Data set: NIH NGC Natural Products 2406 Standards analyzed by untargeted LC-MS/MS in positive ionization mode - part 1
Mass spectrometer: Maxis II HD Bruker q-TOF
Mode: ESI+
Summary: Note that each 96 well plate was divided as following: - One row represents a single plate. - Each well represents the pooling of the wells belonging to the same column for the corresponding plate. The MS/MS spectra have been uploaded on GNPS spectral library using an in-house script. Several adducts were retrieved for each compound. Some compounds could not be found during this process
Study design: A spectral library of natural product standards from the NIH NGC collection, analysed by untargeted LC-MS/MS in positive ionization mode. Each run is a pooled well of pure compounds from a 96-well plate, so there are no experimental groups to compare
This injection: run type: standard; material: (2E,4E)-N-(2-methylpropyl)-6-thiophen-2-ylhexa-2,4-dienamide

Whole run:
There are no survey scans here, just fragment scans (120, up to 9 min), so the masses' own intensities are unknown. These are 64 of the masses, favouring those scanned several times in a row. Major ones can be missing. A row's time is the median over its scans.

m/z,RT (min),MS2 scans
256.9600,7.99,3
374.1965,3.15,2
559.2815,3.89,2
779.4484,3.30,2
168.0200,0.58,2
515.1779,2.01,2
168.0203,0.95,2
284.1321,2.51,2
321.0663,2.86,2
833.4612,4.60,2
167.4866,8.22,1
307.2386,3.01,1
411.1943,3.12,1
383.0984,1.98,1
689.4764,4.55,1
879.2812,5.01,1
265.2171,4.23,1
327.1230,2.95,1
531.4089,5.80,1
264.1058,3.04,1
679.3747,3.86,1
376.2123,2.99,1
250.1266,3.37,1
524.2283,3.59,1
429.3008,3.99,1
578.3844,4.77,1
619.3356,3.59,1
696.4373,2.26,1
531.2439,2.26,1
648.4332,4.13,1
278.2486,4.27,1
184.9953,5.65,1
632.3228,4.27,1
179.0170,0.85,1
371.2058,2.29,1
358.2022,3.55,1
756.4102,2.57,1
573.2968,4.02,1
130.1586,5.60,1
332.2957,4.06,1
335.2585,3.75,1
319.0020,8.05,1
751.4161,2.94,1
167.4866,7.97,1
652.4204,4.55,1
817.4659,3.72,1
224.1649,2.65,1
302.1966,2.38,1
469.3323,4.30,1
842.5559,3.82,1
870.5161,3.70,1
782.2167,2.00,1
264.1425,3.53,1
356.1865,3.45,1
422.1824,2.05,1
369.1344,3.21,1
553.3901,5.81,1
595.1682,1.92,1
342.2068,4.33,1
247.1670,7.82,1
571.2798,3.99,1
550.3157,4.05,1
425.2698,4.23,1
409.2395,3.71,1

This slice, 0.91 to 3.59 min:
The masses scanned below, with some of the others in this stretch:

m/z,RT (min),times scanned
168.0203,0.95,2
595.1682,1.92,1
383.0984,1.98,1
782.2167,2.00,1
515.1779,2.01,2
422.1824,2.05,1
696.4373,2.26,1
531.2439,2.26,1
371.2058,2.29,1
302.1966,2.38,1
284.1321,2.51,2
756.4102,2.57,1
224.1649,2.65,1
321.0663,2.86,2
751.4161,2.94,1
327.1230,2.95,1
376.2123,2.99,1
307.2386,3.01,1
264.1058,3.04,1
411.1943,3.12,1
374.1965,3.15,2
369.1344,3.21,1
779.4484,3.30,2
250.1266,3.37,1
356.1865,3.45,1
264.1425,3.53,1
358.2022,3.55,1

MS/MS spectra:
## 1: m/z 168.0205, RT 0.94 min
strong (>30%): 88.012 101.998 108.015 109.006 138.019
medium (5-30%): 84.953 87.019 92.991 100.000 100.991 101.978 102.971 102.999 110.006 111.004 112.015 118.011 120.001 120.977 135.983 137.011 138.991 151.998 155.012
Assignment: Probably not a sample metabolite as such: magnesium adduct ion, MgC5H8N2OS+. (p = 0.67)

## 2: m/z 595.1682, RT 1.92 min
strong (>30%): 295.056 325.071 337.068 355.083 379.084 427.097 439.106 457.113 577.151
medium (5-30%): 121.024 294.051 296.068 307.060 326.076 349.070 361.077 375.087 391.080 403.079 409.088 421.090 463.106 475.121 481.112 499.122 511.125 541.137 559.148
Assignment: The ion is C27H31O15+. (p = 1.00).
Peak assignments:
- 307.060 = C18H11O5+
- 325.071 = C18H13O6+
- 337.068 = C19H13O6+
- 361.077 = C14H17O11+
- 379.084 = C14H19O12+
- 439.106 = C16H23O14+ (loss of C11H8O)
- 457.113 = C23H21O10+ (loss of C4H10O5)
- 475.121 = C23H23O11+ (loss of C4H8O4)
- 481.112 = C25H21O10+
- 499.122 = C25H23O11+
- 511.125 = C26H23O11+
- 541.137 = C27H25O12+ (loss of 3 H2O)
- 559.148 = C27H27O13+ (loss of 2 H2O)
- 577.151 = C27H29O14+ (loss of H2O)

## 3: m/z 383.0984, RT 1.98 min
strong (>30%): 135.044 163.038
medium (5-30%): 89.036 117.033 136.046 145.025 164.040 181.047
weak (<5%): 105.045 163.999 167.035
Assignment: Likely formula C17H18O10 ([M+H]+, ion C17H19O10+). (p = 0.94).
Structure candidates for C17H18O10 [M+H]+, most likely first:
- 0.07 O=C(C=Cc1ccc(O)c(O)c1)OC1C(O)CC2(C(=O)O)OC(CO)C1O2
- 0.06 O=C(C=Cc1ccc(O)c(O)c1)OCC1OC2(C(=O)O)CC(O)C(O)C1O2
- 0.06 O=C(C=Cc1ccc(O)c(O)c1)OC1CC2OC(C(=O)O)(OC2CO)C1O
- 0.81 something else
Peak assignments:
- 117.033 = C8H5O+
- 135.044 = C8H7O2+
- 163.038 = C9H7O3+

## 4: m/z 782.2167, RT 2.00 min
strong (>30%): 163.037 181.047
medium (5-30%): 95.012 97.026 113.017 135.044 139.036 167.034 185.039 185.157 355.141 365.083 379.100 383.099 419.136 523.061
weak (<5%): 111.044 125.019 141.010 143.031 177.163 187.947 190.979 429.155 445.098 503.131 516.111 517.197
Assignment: Comes out with scan 3, and the two masses fit one molecule, C17H18O10, as [M+H]+ there and [2M+NH4]+ here. So this ion is probably C34H40NO20+.

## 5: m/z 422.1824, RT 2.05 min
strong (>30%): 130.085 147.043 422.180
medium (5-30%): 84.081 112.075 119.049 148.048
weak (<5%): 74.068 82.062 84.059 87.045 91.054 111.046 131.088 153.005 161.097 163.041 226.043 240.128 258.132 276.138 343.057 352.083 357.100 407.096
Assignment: Likely formula C21H27NO8 ([M+H]+, ion C21H28NO8+). This scan alone may not settle the call. (p = 0.81).
Peak assignments:
- 84.081 = C5H10N+
- 112.075 = C6H10NO+
- 119.049 = C8H7O+
- 130.085 = C6H12NO2+
- 147.043 = C9H7O2+
- 258.132 = C12H20NO5+ (loss of C9H8O3)
- 276.138 = C19H18NO+
- 422.180 = precursor

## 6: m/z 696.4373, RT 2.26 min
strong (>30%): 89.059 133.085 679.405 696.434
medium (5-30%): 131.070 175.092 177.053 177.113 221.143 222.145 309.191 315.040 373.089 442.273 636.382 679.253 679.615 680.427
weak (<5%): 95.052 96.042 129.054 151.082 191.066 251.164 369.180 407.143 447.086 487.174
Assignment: [M+NH4]+ of C30H62O16, probably HO-PEG15-OH, OCCOCCOCCOCCOCCOCCOCCOCCOCCOCCOCCOCCOCCOCCOCCO. (p = 0.85).
Structure candidates for C30H62O16 [M+NH4]+, most likely first:
- 0.85 HO-PEG15-OH, OCCOCCOCCOCCOCCOCCOCCOCCOCCOCCOCCOCCOCCOCCOCCO
- 0.15 something else
Peak assignments:
- 89.059 = C4H9O2+ from *CCOCCO
- 129.054 = C6H9O3+
- 131.070 = C6H11O3+
- 133.085 = C6H13O3+ from *CCOCCOCCO
- 177.053 = C10H9O3+
- 177.113 = C8H17O4+ from *CCOCCOCCOCCO
- 251.164 = C15H23O3+
- 309.191 = C14H29O7+ from *CCOCCOCCOCCOCCOCCOCCO
- 636.382 = C27H58NO15+ (loss of C3H8O)
- 679.405 = C30H63O16+ (loss of NH3)
- 696.434 = precursor

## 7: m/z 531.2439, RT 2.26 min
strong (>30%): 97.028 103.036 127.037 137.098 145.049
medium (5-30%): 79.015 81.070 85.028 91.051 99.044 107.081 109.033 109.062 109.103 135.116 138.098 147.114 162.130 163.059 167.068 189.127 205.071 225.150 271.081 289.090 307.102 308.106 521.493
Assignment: Likely formula C25H38O12 ([M+H]+, ion C25H39O12+). (p = 0.89).
Peak assignments:
- 81.070 = C6H9+
- 85.028 = C4H5O2+
- 97.028 = C5H5O2+
- 99.044 = C5H7O2+
- 109.103 = C8H13+
- 127.037 = C6H7O3+
- 135.116 = C10H15+
- 137.098 = C9H13O+
- 145.049 = C6H9O4+
- 163.059 = C6H11O5+
- 189.127 = C13H17O+
- 205.071 = C8H13O6+
- 225.150 = C13H21O3+
- 271.081 = C12H15O7+
- 289.090 = C12H17O8+
- 307.102 = C12H19O9+

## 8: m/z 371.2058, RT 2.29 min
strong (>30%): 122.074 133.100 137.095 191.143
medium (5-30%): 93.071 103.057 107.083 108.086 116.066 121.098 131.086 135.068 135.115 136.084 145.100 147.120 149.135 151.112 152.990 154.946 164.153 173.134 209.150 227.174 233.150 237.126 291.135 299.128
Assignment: The ion is C19H31O7+. (p = 0.95).
Peak assignments:
- 93.071 = C7H9+
- 131.086 = C10H11+
- 133.100 = C10H13+
- 135.115 = C10H15+
- 137.095 = C9H13O+
- 145.100 = C11H13+
- 151.112 = C10H15O+
- 173.134 = C13H17+ (loss of C6H14O7)
- 191.143 = C13H19O+ (loss of C6H12O6)
- 237.126 = C17H17O+

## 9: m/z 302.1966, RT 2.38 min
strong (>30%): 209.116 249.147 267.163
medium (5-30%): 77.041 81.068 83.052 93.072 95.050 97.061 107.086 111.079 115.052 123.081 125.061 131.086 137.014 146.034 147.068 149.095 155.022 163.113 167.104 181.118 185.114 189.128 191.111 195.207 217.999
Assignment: The ion is C15H28NO5+. (p = 0.93).
Peak assignments:
- 81.068 = C6H9+
- 93.072 = C7H9+
- 95.050 = C6H7O+
- 107.086 = C8H11+ (loss of C7H17NO5)
- 111.079 = C7H11O+ (loss of C8H17NO4)
- 123.081 = C8H11O+ (loss of C7H17NO4)
- 125.061 = C7H9O2+ (loss of C8H19NO3)
- 131.086 = C10H11+
- 149.095 = C10H13O+
- 163.113 = C11H15O+
- 189.128 = C13H17O+
- 209.116 = C12H17O3+
- 249.147 = C15H21O3+ (loss of 2 H2O + NH3)

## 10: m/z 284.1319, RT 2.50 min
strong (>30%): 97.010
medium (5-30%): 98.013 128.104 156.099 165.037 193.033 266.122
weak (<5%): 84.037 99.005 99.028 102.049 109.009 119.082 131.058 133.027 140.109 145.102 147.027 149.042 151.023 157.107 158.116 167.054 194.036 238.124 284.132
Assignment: Ion formula probably C14H22NO3S+. (p = 0.57).
Peak assignments:
- 97.010 = C5H5S+ (loss of C9H17NO3)
- 147.027 = C9H7S+
- 149.042 = C9H9S+ (loss of C5H13NO3)
- 165.037 = C9H9OS+ (loss of C5H13NO2)
- 266.122 = C14H20NO2S+ (loss of H2O)
- 284.132 = precursor

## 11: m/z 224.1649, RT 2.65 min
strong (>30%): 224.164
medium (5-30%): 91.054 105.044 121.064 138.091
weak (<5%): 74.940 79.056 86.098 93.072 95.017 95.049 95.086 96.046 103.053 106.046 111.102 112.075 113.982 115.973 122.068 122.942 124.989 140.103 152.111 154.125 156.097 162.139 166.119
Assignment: Ion formula probably C13H22NO2+. (p = 0.64).
Peak assignments:
- 79.056 = C6H7+ (loss of C7H15NO2)
- 86.098 = C5H12N+ (loss of C8H10O2)
- 91.054 = C7H7+ (loss of C6H15NO2)
- 93.072 = C7H9+ (loss of C6H13NO2)
- 95.049 = C6H7O+ (loss of C7H15NO)
- 95.086 = C7H11+ (loss of C6H11NO2)
- 96.046 = C5H6NO+ (loss of C8H16O)
- 103.053 = C8H7+
- 112.075 = C6H10NO+ (loss of C7H12O)
- 121.064 = C8H9O+ (loss of C5H13NO)
- 138.091 = C8H12NO+ (loss of C5H10O)
- 224.164 = precursor

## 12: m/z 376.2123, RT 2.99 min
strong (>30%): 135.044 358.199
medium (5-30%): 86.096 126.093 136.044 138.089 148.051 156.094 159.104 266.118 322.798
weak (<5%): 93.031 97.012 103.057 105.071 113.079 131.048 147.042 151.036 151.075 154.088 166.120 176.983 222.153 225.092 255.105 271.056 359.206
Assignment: Likely formula C21H29NO5 ([M+H]+, ion C21H30NO5+). (p = 0.78).
Structure candidates for C21H29NO5 [M+H]+, most likely first:
- 0.22 O=C(C=CCCCCC(O)C(O)c1ccc2c(c1)OCO2)N1CCCCC1
- 0.78 something else
Peak assignments:
- 86.096 = C5H12N+
- 105.071 = C8H9+
- 126.093 = C7H12NO+
- 135.044 = C8H7O2+
- 151.075 = C9H11O2+
- 358.199 = C21H28NO4+ (loss of H2O)

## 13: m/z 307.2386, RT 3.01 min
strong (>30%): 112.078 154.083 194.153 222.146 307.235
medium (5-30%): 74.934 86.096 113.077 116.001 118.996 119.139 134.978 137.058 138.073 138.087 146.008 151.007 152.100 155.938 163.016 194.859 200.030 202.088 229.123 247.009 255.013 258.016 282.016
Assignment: Ion formula probably C18H31N2O2+. Much of the strong signal is not assigned to this ion.

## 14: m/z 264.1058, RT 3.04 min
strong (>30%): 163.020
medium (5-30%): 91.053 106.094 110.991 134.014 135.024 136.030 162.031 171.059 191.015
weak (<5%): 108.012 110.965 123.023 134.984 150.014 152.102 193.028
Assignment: Ion formula probably C14H18NO2S+. (p = 0.77).
Peak assignments:
- 91.053 = C7H7+ (loss of C7H11NO2S)
- 110.991 = C5H3OS+ (loss of C9H15NO)
- 163.020 = C9H7OS+ (loss of C5H11NO)
- 191.015 = C10H7O2S+ (loss of C4H11N)

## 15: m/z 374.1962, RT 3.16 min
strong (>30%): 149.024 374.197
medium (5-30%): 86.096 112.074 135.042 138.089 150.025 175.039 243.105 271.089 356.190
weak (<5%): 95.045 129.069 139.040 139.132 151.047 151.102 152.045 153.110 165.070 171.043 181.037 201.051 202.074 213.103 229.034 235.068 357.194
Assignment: Ion formula probably C21H28NO5+. (p = 0.56).
Peak assignments:
- 86.096 = C5H12N+
- 149.024 = C8H5O3+
- 175.039 = C10H7O3+ (loss of C11H21NO2)
- 374.197 = precursor

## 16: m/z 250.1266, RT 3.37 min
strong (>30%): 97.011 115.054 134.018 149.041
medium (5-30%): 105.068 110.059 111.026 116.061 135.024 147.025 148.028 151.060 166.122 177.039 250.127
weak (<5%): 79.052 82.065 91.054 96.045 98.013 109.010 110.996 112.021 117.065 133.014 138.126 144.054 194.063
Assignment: The ion is C14H20NOS+. (p = 0.98).
Peak assignments:
- 82.065 = C5H8N+ (loss of C9H12OS)
- 97.011 = C5H5S+ (loss of C9H15NO)
- 110.059 = C6H8NO+ (loss of C8H12S)
- 111.026 = C6H7S+ (loss of C8H13NO)
- 115.054 = C9H7+ (loss of C5H13NOS)
- 147.025 = C9H7S+ (loss of C5H13NO)
- 149.041 = C9H9S+ (loss of C5H11NO)
- 166.122 = C10H16NO+ (loss of C4H4S)
- 177.039 = C10H9OS+ (loss of C4H11N)
- 250.127 = precursor

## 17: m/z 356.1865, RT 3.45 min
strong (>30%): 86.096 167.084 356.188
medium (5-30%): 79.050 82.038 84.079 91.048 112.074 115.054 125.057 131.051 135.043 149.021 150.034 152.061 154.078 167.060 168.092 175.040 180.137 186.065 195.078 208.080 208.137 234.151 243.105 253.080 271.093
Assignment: Ion formula probably C21H26NO4+. (p = 0.77).
Peak assignments:
- 84.079 = C5H10N+
- 86.096 = C5H12N+
- 112.074 = C6H10NO+
- 115.054 = C9H7+
- 135.043 = C8H7O2+
- 167.084 = C13H11+ (loss of C8H15NO4)
- 175.040 = C10H7O3+ (loss of C11H19NO)
- 180.137 = C11H18NO+ (loss of C10H8O3)
- 195.078 = C14H11O+ (loss of C7H15NO3)
- 234.151 = C14H20NO2+ (loss of C7H6O2)
- 271.093 = C16H15O4+ (loss of C5H11N)
- 356.188 = precursor

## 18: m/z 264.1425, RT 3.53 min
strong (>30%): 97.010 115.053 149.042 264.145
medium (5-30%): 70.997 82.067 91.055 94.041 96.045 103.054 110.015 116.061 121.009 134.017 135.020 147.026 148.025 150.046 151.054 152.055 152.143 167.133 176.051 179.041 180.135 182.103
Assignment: Likely formula C15H21NOS ([M+H]+, ion C15H22NOS+). (p = 0.81).
Peak assignments:
- 82.067 = C5H8N+ (loss of C10H14OS)
- 91.055 = C7H7+ (loss of C8H15NOS)
- 96.045 = C5H6NO+ (loss of C10H16S)
- 97.010 = C5H5S+ (loss of C10H17NO)
- 103.054 = C8H7+ (loss of C7H15NOS)
- 115.053 = C9H7+ (loss of C6H15NOS)
- 147.026 = C9H7S+ (loss of C6H15NO)
- 149.042 = C9H9S+ (loss of C6H13NO)
- 152.143 = C10H18N+ (loss of C5H4OS)
- 176.051 = C10H10NS+ (loss of C5H12O)

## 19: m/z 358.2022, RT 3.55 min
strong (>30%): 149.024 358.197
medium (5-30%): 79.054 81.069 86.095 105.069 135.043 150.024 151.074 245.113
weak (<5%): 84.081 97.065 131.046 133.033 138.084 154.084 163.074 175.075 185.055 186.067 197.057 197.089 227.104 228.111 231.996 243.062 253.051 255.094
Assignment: Ion formula probably C21H28NO4+. (p = 0.57).
Peak assignments:
- 79.054 = C6H7+
- 81.069 = C6H9+
- 86.095 = C5H12N+
- 105.069 = C8H9+
- 135.043 = C8H7O2+
- 149.024 = C8H5O3+
- 151.074 = C9H11O2+

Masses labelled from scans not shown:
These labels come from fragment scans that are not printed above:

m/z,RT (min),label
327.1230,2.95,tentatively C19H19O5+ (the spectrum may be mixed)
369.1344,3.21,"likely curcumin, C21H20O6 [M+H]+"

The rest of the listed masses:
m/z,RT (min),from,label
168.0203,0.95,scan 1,probably a magnesium adduct ion
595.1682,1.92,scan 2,C27H31O15+
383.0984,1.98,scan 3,probably C17H18O10 [M+H]+
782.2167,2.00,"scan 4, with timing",probably [2M+NH4]+ of the molecule that gives 383.0984 (C17H18O10)
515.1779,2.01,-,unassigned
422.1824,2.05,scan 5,probably C21H27NO8 [M+H]+
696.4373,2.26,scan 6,"likely HO-PEG15-OH, C30H62O16 [M+NH4]+, usually a lab contaminant"
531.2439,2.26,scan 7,probably C25H38O12 [M+H]+
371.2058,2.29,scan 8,C19H31O7+
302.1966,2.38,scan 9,C15H28NO5+
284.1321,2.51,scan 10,tentatively C14H22NO3S+
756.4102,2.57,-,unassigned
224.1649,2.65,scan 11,tentatively C13H22NO2+
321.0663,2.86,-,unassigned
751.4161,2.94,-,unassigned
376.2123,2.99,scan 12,probably C21H29NO5 [M+H]+
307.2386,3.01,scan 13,tentatively C18H31N2O2+ (the spectrum may be mixed)
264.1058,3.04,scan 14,tentatively C14H18NO2S+
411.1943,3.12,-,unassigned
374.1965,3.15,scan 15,tentatively C21H28NO5+
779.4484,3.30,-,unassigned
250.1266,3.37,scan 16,C14H20NOS+
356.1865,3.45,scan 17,tentatively C21H26NO4+
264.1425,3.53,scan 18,probably C15H21NOS [M+H]+
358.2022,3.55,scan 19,tentatively C21H28NO4+

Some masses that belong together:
- At 1.98 min, 2 masses probably come from one molecule, C17H18O10: 383.0984 [M+H]+ and 782.2167 [2M+NH4]+.